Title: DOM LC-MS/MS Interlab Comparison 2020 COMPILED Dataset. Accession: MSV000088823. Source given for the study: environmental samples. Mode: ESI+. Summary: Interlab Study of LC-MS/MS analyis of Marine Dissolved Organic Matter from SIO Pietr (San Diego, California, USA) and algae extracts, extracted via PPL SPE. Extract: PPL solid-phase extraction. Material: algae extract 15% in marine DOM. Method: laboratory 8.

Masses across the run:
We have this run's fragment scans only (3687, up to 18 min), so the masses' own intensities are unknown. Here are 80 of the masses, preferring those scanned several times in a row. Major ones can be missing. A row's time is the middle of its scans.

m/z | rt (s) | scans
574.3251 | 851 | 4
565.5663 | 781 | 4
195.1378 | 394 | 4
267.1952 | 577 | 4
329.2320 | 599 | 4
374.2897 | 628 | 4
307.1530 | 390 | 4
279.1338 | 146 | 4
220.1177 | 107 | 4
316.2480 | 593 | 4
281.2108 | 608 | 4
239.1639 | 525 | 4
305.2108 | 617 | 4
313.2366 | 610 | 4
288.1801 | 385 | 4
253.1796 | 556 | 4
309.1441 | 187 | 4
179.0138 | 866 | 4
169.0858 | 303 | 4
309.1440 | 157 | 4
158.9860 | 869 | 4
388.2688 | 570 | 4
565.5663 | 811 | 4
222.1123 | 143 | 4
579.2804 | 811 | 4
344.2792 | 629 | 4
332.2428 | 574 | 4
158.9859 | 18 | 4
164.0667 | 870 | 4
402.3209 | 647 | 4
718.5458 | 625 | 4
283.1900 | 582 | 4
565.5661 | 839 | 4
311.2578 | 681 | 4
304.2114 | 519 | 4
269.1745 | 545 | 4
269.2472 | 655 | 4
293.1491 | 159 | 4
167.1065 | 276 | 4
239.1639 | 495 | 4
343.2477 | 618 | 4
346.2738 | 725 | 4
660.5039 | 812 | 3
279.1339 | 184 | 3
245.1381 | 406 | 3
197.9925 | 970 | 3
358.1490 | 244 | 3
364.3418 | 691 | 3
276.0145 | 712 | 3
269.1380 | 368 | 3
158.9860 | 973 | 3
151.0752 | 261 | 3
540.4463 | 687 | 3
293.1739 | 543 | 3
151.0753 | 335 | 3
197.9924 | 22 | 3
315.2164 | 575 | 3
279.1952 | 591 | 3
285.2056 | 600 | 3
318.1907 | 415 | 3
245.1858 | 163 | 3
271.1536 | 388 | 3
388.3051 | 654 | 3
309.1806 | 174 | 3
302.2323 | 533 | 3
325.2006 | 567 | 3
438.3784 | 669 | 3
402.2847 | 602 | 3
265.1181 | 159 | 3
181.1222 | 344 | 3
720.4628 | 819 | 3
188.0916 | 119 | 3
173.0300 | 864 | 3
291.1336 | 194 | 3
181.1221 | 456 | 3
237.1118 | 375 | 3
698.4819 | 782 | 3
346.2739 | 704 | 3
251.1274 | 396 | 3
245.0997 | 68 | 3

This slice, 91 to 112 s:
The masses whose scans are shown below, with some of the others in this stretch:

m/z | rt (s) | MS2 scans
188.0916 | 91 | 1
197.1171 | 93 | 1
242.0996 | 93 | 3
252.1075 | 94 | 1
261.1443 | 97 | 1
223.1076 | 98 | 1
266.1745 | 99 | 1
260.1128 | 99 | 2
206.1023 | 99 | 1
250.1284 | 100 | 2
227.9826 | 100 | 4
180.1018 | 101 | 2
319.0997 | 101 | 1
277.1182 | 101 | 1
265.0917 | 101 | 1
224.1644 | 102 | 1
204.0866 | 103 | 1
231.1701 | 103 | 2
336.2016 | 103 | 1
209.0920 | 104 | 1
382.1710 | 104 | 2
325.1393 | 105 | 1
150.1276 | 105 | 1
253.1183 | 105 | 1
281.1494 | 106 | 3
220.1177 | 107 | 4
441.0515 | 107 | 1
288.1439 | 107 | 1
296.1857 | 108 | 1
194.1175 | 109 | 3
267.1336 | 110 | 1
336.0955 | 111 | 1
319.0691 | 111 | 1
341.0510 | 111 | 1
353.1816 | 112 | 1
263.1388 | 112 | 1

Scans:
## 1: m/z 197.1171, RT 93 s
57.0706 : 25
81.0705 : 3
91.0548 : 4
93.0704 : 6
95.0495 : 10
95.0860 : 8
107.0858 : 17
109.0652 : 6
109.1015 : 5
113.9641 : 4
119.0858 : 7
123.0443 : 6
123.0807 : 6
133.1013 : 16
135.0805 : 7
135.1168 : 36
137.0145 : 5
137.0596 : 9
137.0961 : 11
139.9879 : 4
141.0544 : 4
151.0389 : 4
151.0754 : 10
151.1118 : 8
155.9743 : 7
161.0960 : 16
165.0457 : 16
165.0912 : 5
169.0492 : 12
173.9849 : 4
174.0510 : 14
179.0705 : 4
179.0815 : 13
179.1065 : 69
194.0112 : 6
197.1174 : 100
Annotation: Losses from the precursor: H2O to 179.1065, 2 H2O to 161.0960, C2H4O2 to 137.0961, CH2O2 + H2O to 133.1013. Tentatively Loliolide, CC1(C)CC(O)CC2(C)OC(=O)C=C12 or a related isomer (C11H16O3, [M+H]+).
Chance of each structure for C11H16O3 [M+H]+:
- 0.32 Loliolide, CC1(C)CC(O)CC2(C)OC(=O)C=C12
- 0.68 not listed

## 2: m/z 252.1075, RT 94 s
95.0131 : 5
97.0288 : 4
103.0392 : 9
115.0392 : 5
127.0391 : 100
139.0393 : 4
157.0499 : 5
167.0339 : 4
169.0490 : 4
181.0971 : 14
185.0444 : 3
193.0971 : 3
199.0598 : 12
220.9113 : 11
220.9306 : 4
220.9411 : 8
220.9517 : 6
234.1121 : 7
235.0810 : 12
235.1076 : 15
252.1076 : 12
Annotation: Losses from the precursor: NH3 to 235.0810. Ion formula probably C9H18NO7+.

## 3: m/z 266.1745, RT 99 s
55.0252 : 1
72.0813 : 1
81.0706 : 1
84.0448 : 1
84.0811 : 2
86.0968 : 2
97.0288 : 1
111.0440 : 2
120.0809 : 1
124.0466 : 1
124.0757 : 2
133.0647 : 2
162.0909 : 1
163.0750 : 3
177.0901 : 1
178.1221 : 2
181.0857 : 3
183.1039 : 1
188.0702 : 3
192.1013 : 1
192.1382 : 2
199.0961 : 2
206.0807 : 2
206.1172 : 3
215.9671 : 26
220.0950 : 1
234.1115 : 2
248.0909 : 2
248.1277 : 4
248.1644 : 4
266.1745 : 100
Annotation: Losses from the precursor: H2O to 248.1644. Ion formula C15H24NO3+; adduct and structure open. This scan alone may not settle the call.

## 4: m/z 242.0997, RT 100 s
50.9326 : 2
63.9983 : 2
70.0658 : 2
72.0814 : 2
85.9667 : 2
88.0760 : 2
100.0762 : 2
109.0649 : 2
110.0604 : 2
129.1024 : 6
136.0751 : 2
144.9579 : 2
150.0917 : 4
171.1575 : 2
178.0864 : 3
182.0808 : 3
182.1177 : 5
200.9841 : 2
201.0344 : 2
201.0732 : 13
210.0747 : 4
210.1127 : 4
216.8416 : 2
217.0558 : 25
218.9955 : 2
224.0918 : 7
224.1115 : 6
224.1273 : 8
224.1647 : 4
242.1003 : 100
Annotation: Losses from the precursor: CH4O to 210.0747. Ion formula probably C9H17NNaO5+. This scan alone may not settle the call.

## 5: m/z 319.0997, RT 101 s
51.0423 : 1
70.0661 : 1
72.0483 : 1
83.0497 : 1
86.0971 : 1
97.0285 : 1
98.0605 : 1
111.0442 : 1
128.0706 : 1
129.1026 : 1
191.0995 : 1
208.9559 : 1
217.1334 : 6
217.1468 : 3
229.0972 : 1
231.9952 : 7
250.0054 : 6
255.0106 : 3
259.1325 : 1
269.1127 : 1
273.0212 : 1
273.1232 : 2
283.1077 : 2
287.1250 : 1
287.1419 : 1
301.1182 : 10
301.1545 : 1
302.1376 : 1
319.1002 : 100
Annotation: Likely metal adduct ion.

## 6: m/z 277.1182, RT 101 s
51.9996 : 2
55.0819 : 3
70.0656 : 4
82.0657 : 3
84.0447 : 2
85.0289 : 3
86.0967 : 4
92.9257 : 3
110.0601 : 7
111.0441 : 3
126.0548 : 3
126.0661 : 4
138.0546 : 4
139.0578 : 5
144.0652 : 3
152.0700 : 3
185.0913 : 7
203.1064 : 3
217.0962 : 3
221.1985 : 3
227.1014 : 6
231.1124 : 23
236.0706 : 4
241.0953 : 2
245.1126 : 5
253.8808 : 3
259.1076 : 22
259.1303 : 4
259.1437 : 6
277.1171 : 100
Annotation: Losses from the precursor: H2O to 259.1076, CH2O2 to 231.1124. Fragments with one fitting formula: 126.0661 C5H8N3O+, 110.0601 C6H8NO+, 86.0967 C5H12N+, 85.0289 C4H5O2+, 70.0656 C4H8N+. Often a marker: 86.0967 (leucine or isoleucine immonium), 70.0656 (proline immonium); isomers are possible.

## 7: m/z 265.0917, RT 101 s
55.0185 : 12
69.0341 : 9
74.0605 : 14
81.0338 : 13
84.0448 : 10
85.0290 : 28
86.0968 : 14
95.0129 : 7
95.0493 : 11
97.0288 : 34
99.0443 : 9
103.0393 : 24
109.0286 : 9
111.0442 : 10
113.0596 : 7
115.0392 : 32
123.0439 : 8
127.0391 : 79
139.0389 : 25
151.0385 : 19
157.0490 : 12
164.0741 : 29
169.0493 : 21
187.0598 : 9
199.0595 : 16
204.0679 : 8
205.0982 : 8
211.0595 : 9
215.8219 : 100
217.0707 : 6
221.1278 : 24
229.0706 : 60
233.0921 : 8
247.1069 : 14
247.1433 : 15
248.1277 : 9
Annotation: Losses from the precursor: 2 H2O to 229.0706, C6H10O5 to 103.0393, C6H12O6 to 85.0290. Fragments with one fitting formula: 127.0391 C6H7O3+, 115.0392 C5H7O3+, 103.0393 C4H7O3+, 97.0288 C5H5O2+, 85.0290 C4H5O2+.

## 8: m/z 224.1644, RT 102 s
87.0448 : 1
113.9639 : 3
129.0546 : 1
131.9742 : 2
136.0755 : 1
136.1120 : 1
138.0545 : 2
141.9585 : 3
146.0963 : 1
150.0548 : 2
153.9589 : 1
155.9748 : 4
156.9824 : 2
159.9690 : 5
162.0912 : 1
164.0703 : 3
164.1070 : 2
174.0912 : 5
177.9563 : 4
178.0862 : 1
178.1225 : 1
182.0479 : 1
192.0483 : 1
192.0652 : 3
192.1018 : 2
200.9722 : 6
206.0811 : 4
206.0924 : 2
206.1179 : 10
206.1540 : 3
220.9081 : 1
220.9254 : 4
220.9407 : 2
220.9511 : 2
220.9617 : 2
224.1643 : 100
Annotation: Losses from the precursor: H2O to 206.1540, C2H6O to 178.1225. Ion formula probably C13H22NO2+. The call may need more than this one scan.

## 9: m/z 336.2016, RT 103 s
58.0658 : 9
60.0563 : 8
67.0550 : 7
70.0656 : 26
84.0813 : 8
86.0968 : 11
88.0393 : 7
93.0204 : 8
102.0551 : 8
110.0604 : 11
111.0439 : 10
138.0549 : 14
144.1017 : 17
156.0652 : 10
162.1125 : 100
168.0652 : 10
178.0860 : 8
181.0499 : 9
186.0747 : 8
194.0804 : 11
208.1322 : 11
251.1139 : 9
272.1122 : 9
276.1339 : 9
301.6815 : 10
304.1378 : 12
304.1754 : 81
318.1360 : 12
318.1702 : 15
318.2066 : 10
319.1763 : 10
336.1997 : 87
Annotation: Losses from the precursor: NH3 to 319.1763, CH4O to 304.1754. Ion formula probably C15H30NO7+. This scan alone may not settle the call.

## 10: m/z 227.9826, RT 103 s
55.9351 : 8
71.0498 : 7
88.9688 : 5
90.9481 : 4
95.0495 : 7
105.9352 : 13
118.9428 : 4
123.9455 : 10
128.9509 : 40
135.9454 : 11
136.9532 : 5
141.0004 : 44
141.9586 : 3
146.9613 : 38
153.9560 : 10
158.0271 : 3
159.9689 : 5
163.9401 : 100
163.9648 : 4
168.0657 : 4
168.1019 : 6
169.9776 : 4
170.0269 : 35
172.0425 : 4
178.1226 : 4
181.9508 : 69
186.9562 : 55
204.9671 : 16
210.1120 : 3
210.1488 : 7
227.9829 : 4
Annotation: Likely inorganic or metal-containing ion.

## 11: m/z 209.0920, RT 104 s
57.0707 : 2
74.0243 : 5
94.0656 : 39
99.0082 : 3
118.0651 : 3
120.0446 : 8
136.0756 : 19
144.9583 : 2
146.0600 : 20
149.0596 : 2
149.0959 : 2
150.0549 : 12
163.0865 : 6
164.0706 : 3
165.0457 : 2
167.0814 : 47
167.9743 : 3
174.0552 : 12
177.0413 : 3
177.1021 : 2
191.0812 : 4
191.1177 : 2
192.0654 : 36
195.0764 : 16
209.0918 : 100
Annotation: Losses from the precursor: NH3 to 192.0654, H2O + NH3 to 174.0552, C2H2O to 167.0814, CH2O2 to 163.0865. [M+H]+ of C10H12N2O3; probably Kynurenine, Nc1ccccc1C(=O)CC(N)C(=O)O or a near isomer.
Chance of each structure for C10H12N2O3 [M+H]+:
- 0.18 Kynurenine, Nc1ccccc1C(=O)CC(N)C(=O)O
- 0.82 not listed

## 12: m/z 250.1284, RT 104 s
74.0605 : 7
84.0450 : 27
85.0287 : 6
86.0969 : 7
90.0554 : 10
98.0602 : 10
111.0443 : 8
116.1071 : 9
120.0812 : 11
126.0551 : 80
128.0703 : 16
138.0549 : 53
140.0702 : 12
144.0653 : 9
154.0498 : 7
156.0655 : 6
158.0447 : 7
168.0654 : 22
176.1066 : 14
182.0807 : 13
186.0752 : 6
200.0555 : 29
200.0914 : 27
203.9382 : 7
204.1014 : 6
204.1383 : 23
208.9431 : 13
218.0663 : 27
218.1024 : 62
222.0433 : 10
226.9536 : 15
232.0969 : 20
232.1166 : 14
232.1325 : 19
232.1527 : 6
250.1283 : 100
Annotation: Losses from the precursor: CH4O to 218.1024. Likely formula C10H19NO6 ([M+H]+, ion C10H20NO6+). Class: Organooxygen compounds.

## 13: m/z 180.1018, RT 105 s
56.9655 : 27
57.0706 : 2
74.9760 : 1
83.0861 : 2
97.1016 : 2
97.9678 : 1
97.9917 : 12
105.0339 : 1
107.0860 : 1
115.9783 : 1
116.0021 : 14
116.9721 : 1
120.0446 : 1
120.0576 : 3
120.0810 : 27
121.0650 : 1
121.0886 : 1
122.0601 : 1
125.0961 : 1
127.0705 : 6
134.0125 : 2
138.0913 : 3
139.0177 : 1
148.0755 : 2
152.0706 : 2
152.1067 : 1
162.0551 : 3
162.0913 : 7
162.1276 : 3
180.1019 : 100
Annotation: Losses from the precursor: H2O to 162.0913, C2H2O to 138.0913, C2H4O2 to 120.0810. Likely formula C10H13NO2 ([M+H]+, ion C10H14NO2+).

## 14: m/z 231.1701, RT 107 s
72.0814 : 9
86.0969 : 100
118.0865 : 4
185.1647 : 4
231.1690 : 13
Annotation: Tentatively H-Ile-Val-OH, CCC(C)C(N)C(=O)NC(C(=O)O)C(C)C or a related isomer (C11H22N2O3, [M+H]+). Class: Carboxylic acids and derivatives.
Chance of each structure for C11H22N2O3 [M+H]+:
- 0.41 H-Ile-Val-OH, CCC(C)C(N)C(=O)NC(C(=O)O)C(C)C
- 0.06 Leucylvaline, CC(C)CC(N)C(=O)NC(C(=O)O)C(C)C
- 0.53 not listed

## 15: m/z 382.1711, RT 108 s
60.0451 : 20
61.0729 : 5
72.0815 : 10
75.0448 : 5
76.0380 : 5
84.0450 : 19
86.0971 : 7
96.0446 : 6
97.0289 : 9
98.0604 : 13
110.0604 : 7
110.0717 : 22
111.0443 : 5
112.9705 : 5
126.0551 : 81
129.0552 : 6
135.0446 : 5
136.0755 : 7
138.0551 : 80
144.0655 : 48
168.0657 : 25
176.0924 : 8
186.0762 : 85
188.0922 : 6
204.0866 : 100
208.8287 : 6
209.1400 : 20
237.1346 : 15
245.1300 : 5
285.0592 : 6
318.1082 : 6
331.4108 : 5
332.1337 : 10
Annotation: Ion formula probably C15H28NO10+. This scan alone may not settle the call.

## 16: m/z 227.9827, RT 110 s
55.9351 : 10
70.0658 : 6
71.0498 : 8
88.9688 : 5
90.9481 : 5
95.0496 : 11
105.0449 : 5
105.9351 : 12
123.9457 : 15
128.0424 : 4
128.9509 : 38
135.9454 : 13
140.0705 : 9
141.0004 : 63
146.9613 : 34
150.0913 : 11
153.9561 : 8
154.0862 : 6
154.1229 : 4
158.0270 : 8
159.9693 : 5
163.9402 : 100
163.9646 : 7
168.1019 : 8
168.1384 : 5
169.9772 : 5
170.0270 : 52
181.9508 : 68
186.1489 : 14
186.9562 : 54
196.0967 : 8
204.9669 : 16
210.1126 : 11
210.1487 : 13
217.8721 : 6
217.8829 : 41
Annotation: Likely inorganic or metal-containing ion.

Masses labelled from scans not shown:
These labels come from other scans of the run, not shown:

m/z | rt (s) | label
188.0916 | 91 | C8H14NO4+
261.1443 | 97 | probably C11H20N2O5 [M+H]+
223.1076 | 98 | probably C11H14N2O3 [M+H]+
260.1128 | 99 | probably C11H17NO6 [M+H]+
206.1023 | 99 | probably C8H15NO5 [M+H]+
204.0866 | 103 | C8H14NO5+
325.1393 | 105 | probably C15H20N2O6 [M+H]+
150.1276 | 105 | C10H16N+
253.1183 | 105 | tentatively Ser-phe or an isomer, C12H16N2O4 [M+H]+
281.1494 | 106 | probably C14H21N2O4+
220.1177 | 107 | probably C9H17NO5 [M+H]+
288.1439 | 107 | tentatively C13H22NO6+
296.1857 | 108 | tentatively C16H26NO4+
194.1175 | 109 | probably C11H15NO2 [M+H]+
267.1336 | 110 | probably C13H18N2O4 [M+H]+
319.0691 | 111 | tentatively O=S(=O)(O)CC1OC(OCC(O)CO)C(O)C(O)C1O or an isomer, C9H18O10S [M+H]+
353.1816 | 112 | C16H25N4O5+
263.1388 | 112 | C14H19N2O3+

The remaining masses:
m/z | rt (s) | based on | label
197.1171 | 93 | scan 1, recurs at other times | tentatively Loliolide or an isomer, C11H16O3 [M+H]+ (perhaps background, or a peak's tail)
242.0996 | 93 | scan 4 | tentatively C9H17NNaO5+
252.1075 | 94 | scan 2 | tentatively C9H18NO7+
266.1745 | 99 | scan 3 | probably C15H24NO3+
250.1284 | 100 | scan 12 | probably C10H19NO6 [M+H]+
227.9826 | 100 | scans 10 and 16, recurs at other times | probably an inorganic or metal-containing ion (perhaps background, or a peak's tail)
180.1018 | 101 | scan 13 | probably C10H13NO2 [M+H]+
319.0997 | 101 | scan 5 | probably a metal adduct ion
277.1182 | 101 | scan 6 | unknown
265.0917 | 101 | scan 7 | unknown
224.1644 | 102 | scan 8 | tentatively C13H22NO2+
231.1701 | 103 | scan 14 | tentatively H-Ile-Val-OH or an isomer, C11H22N2O3 [M+H]+
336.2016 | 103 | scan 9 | tentatively C15H30NO7+
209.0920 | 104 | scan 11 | likely Kynurenine or an isomer, C10H12N2O3 [M+H]+
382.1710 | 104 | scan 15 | tentatively C15H28NO10+
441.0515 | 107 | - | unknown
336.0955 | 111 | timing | probably [M+NH4]+ of the molecule that gives 319.0691 (tentatively O=S(=O)(O)CC1OC(OCC(O)CO)C(O)C(O)C1O or an isomer)
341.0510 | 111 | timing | probably [M+Na]+ of the molecule that gives 319.0691 (tentatively O=S(=O)(O)CC1OC(OCC(O)CO)C(O)C(O)C1O or an isomer)

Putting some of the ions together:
- At 111 s, 3 masses probably come from one molecule, tentatively O=S(=O)(O)CC1OC(OCC(O)CO)C(O)C(O)C1O or an isomer (C9H18O10S): 319.0691 [M+H]+, 341.0510 [M+Na]+ and 336.0955 [M+NH4]+.